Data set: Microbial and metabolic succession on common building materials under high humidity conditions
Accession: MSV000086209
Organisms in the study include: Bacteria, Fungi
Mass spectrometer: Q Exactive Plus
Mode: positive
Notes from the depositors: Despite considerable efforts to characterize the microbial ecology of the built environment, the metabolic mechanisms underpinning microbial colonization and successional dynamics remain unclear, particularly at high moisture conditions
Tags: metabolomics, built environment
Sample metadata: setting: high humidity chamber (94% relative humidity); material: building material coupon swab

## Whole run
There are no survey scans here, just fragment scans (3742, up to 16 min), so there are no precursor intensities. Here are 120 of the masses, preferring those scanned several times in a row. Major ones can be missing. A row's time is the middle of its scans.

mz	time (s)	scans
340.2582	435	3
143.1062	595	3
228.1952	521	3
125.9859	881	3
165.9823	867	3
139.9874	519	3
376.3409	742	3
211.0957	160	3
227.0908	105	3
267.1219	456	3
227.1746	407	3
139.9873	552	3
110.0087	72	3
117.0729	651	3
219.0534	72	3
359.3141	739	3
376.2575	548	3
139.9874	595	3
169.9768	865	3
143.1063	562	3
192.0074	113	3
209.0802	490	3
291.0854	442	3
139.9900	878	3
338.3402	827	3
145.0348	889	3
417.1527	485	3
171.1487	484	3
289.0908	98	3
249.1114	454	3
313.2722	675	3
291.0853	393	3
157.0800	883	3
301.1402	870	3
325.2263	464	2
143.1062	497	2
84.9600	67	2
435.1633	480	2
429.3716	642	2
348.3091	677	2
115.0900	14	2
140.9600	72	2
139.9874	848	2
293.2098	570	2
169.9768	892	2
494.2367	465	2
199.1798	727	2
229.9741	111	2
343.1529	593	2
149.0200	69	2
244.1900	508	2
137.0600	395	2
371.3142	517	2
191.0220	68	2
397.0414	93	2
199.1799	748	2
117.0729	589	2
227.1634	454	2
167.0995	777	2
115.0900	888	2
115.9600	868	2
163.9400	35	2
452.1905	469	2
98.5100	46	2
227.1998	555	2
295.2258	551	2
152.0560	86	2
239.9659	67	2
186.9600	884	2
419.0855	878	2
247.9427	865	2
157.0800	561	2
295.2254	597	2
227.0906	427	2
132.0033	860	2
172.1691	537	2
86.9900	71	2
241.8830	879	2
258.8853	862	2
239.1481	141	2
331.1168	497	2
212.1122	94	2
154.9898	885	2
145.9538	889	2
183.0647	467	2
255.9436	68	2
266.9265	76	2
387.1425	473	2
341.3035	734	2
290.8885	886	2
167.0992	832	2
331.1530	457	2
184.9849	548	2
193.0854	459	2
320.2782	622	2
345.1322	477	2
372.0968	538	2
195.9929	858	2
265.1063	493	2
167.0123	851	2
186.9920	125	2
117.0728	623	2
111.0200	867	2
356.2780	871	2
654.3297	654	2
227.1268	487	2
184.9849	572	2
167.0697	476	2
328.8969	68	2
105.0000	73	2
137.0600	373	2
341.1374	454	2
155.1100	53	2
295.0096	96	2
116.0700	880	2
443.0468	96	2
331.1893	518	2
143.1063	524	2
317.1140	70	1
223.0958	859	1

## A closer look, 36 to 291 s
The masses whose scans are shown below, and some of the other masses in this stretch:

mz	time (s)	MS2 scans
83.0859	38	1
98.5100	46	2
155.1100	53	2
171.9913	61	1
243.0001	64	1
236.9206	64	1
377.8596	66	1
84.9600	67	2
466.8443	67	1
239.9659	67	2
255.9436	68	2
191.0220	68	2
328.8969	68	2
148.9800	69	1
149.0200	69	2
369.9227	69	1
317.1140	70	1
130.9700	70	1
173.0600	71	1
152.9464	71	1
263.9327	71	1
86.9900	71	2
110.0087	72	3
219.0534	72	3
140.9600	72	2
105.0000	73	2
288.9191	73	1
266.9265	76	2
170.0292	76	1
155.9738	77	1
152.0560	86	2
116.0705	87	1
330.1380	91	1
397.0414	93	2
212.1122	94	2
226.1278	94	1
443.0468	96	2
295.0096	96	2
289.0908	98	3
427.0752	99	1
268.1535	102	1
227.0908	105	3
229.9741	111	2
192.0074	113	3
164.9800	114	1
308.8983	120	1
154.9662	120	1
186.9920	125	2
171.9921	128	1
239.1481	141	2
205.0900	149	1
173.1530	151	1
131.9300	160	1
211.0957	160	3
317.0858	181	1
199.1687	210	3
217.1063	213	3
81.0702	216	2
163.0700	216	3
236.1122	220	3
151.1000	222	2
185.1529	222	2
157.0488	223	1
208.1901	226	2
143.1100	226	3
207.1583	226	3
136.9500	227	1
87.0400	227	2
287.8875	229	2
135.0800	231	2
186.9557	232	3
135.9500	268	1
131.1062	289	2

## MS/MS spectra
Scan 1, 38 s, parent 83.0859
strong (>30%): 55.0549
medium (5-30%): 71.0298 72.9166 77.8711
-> Ion formula C6H11+; adduct and structure open. Estimated probability 0.99.
Peaks:
- 55.0549 = C4H7+

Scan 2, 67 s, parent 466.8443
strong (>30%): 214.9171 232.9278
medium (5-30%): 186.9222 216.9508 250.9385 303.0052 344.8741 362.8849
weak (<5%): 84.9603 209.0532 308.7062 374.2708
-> Reads as inorganic or metal-containing ion. Estimated probability 0.80.

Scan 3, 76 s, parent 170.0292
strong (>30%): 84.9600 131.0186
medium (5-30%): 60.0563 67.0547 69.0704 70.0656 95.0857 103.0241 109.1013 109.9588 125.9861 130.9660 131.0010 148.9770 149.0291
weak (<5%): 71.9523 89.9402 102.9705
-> Small ions: 67.0547 C5H7+. Formula: undetermined. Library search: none.

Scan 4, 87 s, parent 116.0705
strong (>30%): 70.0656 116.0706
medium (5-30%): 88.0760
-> Best structure, with high confidence: Proline, O=C(O)C1CCCN1 (C5H9NO2, [M+H]+). Estimated probability 0.91. Class: Carboxylic acids and derivatives.
Peaks:
- 70.0656 = C4H8N+ pyrrolinium (proline/pyrrolidine immonium)
- 88.0760 = C4H10NO+
- 116.0706 = precursor
Ranked candidates for C5H9NO2 [M+H]+:
- Proline, O=C(O)C1CCCN1, p=91%
- not listed, p=9%

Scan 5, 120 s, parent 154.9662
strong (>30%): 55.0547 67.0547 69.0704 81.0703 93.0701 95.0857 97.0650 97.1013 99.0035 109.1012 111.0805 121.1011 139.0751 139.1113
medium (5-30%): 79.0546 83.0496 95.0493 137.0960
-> Probably not a sample metabolite as such: iron adduct ion, FeC4H5NO2+. This scan alone may not settle the call. Estimated probability 0.90.

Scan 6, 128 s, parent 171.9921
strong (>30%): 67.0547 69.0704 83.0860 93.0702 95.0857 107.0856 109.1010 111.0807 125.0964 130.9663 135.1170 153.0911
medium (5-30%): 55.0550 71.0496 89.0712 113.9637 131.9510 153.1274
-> Formula: undetermined. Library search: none.

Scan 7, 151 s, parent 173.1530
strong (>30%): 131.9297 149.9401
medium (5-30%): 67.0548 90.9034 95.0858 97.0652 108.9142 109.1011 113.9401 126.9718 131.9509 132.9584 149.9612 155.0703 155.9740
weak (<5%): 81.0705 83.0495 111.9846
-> Ion C10H21O2+, likely [M+H]+ of C10H20O2; structure open. Some main peaks are unassigned, so the spectrum may be mixed.

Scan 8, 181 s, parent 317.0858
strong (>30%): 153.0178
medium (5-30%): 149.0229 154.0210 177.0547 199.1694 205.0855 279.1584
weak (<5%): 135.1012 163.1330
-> Ranked ion formulas (unconfirmed): C13H17O9+, score 0.61. Top candidate: [M+H]+ of C13H16O9. If C13H17O9+: fragments: 205.0855 C12H13O3+, 177.0547 C10H9O3+, 153.0178 C7H5O4+, 149.0229 C8H5O3+. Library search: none.

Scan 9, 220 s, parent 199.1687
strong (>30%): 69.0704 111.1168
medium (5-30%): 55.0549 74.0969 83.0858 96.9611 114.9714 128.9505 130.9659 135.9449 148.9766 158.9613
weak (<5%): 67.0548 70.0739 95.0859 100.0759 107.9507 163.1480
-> Ion C12H23O2+, likely [M+H]+ of C12H22O2; structure open. Estimated probability 0.89.
Peaks:
- 55.0549 = C4H7+
- 69.0704 = C5H9+
- 83.0858 = C6H11+
- 111.1168 = C8H15+
- 163.1480 = C12H19+

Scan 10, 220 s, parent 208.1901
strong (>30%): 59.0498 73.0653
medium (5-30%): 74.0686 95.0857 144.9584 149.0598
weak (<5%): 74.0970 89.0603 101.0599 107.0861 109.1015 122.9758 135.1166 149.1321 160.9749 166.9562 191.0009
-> Ion C10H26NO3+, likely [M+NH4]+ of C10H22O3; structure open. Estimated probability 0.89. Class: Organooxygen compounds.
Peaks:
- 59.0498 = C3H7O+
- 73.0653 = C4H9O+
- 89.0603 = C4H9O2+
- 95.0857 = C7H11+

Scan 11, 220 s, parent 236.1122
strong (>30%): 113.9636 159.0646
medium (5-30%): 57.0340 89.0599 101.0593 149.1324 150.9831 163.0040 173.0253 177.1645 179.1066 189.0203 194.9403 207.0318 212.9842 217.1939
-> Tentatively triacetin, CC(=O)OCC(COC(C)=O)OC(C)=O (C9H14O6, [M+NH4]+). Estimated probability 0.57.
Peaks:
- 57.0340 = C3H5O+
- 89.0599 = C4H9O2+
- 101.0593 = C5H9O2+
- 159.0646 = C7H11O4+
Ranked candidates for C9H14O6 [M+NH4]+:
- triacetin, CC(=O)OCC(COC(C)=O)OC(C)=O, p=57%
- 1,1-diacetyloxypropan-2-yl acetate, CC(=O)OC(C)C(OC(C)=O)OC(C)=O, p=8%
- not listed, p=35%

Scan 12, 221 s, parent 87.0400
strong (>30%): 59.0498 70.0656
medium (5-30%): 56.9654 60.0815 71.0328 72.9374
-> Formula: undetermined. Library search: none.

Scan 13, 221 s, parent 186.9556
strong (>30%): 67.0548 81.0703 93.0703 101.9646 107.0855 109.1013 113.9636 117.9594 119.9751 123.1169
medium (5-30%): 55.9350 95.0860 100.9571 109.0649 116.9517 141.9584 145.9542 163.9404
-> Reads as inorganic or metal-containing ion. Estimated probability 0.80.

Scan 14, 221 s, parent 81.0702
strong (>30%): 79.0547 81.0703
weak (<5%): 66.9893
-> Ion formula C6H9+; adduct and structure open. This scan alone may not settle the call.

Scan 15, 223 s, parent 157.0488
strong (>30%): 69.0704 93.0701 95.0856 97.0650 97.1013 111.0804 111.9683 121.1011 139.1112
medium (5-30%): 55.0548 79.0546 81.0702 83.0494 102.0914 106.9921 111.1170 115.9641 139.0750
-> Ion formula C7H9O4+; adduct and structure open. This scan alone may not settle the call. Some main peaks are unassigned, so the spectrum may be mixed.

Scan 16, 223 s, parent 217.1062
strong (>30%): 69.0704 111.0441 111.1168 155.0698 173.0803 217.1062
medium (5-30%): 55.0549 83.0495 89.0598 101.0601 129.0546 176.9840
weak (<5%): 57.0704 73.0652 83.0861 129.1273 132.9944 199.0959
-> Ion C10H17O5+, likely [M+H]+ of C10H16O5; structure open. Estimated probability 0.88.
Peaks:
- 55.0549 = C4H7+
- 69.0704 = C5H9+
- 83.0495 = C5H7O+
- 89.0598 = C4H9O2+
- 101.0601 = C5H9O2+
- 111.0441 = C6H7O2+
- 111.1168 = C8H15+
- 129.0546 = C6H9O3+
- 155.0698 = C8H11O3+
- 173.0803 = C8H13O4+
- 217.1062 = precursor

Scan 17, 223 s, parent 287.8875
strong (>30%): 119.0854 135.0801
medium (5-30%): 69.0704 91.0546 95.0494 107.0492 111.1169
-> Small ions: 69.0704 C5H9+. Formula: undetermined. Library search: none.

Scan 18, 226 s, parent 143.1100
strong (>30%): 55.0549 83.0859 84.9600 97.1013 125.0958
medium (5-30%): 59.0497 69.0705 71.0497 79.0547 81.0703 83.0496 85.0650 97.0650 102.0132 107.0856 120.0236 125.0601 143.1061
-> Formula: undetermined. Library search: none.

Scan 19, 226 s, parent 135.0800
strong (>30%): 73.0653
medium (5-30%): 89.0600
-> Ion formula C9H11O+; adduct and structure open.

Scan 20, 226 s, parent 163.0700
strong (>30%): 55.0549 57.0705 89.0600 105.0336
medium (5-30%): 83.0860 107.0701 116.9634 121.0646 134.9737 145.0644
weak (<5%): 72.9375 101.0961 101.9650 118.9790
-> Small ions: 107.0701 C4H11O3+, 89.0600 C4H9O2+. Formula: undetermined. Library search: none.

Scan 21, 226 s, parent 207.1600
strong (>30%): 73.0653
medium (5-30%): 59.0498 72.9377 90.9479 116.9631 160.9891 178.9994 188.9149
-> Best ion formula, uncertain: C10H23O4+. This scan alone may not settle the call. Estimated probability 0.69.
Peaks:
- 59.0498 = C3H7O+
- 73.0653 = C4H9O+
Ranked candidates for C10H22O4 [M+H]+:
- COCC(C)OCC(C)OCC(C)O, p=27%
- 2-[2-(2-methoxypropoxy)propoxy]propan-1-ol, COC(C)COC(C)COC(C)CO, p=5%
- not listed, p=68%

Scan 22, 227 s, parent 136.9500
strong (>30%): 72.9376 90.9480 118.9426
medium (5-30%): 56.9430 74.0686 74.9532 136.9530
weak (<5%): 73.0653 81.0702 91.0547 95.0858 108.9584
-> Reads as inorganic or metal-containing ion. Estimated probability 0.80.

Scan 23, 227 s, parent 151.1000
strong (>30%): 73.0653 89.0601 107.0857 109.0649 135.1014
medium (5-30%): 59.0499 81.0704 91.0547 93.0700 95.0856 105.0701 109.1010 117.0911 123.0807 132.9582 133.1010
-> Small ions: 109.1010 C8H13+, 107.0857 C8H11+, 105.0701 C8H9+, 95.0856 C7H11+, 93.0700 C7H9+, 91.0547 C7H7+, 81.0704 C6H9+. Formula: undetermined. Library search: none.

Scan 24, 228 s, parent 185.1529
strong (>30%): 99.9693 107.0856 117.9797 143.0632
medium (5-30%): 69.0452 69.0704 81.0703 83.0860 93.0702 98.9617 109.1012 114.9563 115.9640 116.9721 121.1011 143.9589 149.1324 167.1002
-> Ion C11H21O2+, likely [M+H]+ of C11H20O2; structure open. Some main peaks are unassigned, so the spectrum may be mixed.

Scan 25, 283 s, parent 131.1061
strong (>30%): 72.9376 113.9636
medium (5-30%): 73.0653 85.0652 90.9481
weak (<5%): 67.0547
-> Ion C7H15O2+, likely [M+H]+ of C7H14O2; structure open. Some main peaks are unassigned, so the spectrum may be mixed.

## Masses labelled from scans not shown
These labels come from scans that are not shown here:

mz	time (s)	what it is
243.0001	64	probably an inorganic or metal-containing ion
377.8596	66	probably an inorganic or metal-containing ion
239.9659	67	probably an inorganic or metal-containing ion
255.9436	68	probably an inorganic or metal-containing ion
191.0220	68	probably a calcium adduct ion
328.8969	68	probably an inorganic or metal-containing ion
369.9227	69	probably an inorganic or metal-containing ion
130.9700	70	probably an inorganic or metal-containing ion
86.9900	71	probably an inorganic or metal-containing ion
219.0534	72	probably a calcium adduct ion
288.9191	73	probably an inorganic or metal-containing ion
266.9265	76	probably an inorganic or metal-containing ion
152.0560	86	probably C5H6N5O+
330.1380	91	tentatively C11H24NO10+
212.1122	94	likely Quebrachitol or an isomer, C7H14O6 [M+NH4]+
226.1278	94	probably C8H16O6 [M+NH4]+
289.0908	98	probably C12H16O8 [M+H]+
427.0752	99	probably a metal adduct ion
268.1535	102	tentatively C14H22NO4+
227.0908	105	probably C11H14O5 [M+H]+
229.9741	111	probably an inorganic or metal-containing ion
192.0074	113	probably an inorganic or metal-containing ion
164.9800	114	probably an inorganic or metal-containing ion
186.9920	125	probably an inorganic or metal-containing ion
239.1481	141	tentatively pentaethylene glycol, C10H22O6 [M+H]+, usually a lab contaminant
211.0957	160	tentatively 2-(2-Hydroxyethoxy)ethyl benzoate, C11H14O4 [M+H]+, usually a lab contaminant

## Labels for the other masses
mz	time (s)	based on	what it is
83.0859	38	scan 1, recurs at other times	C6H11+ (perhaps background, or a peak's tail)
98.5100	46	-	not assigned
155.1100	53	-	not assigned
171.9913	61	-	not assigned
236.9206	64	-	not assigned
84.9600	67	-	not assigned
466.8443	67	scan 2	probably an inorganic or metal-containing ion
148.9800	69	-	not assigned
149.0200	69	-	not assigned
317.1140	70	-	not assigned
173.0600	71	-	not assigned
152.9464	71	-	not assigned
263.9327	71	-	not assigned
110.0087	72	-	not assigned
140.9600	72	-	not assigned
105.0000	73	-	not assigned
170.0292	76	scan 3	not assigned
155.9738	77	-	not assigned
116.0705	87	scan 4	Proline, C5H9NO2 [M+H]+
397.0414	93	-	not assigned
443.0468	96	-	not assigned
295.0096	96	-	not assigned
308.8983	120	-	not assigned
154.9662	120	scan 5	probably an iron adduct ion
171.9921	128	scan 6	not assigned
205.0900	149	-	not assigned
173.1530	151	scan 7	probably C10H20O2 [M+H]+ (the spectrum may be mixed)
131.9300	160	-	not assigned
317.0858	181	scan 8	not assigned
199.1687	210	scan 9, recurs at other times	probably C12H22O2 [M+H]+ (perhaps background, or a peak's tail)
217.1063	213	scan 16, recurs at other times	probably C10H16O5 [M+H]+ (perhaps background, or a peak's tail)
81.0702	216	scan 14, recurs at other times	probably C6H9+ (perhaps background, or a peak's tail)
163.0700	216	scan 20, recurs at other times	not assigned (perhaps background, or a peak's tail)
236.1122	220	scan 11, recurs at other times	tentatively triacetin, C9H14O6 [M+NH4]+ (perhaps background, or a peak's tail)
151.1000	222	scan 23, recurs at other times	not assigned (perhaps background, or a peak's tail)
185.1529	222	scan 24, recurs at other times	probably C11H20O2 [M+H]+ (the spectrum may be mixed) (perhaps background, or a peak's tail)
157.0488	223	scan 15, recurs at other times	probably C7H9O4+ (the spectrum may be mixed) (perhaps background, or a peak's tail)
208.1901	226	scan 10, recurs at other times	probably C10H22O3 [M+NH4]+ (perhaps background, or a peak's tail)
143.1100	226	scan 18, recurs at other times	not assigned (perhaps background, or a peak's tail)
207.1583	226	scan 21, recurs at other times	tentatively C10H23O4+ (perhaps background, or a peak's tail)
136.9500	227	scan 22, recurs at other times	probably an inorganic or metal-containing ion (perhaps background, or a peak's tail)
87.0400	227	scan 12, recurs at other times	not assigned (perhaps background, or a peak's tail)
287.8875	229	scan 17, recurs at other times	not assigned (perhaps background, or a peak's tail)
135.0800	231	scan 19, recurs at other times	probably C9H11O+ (perhaps background, or a peak's tail)
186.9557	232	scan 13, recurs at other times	probably an inorganic or metal-containing ion (perhaps background, or a peak's tail)
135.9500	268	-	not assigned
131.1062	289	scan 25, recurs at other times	probably C7H14O2 [M+H]+ (the spectrum may be mixed) (perhaps background, or a peak's tail)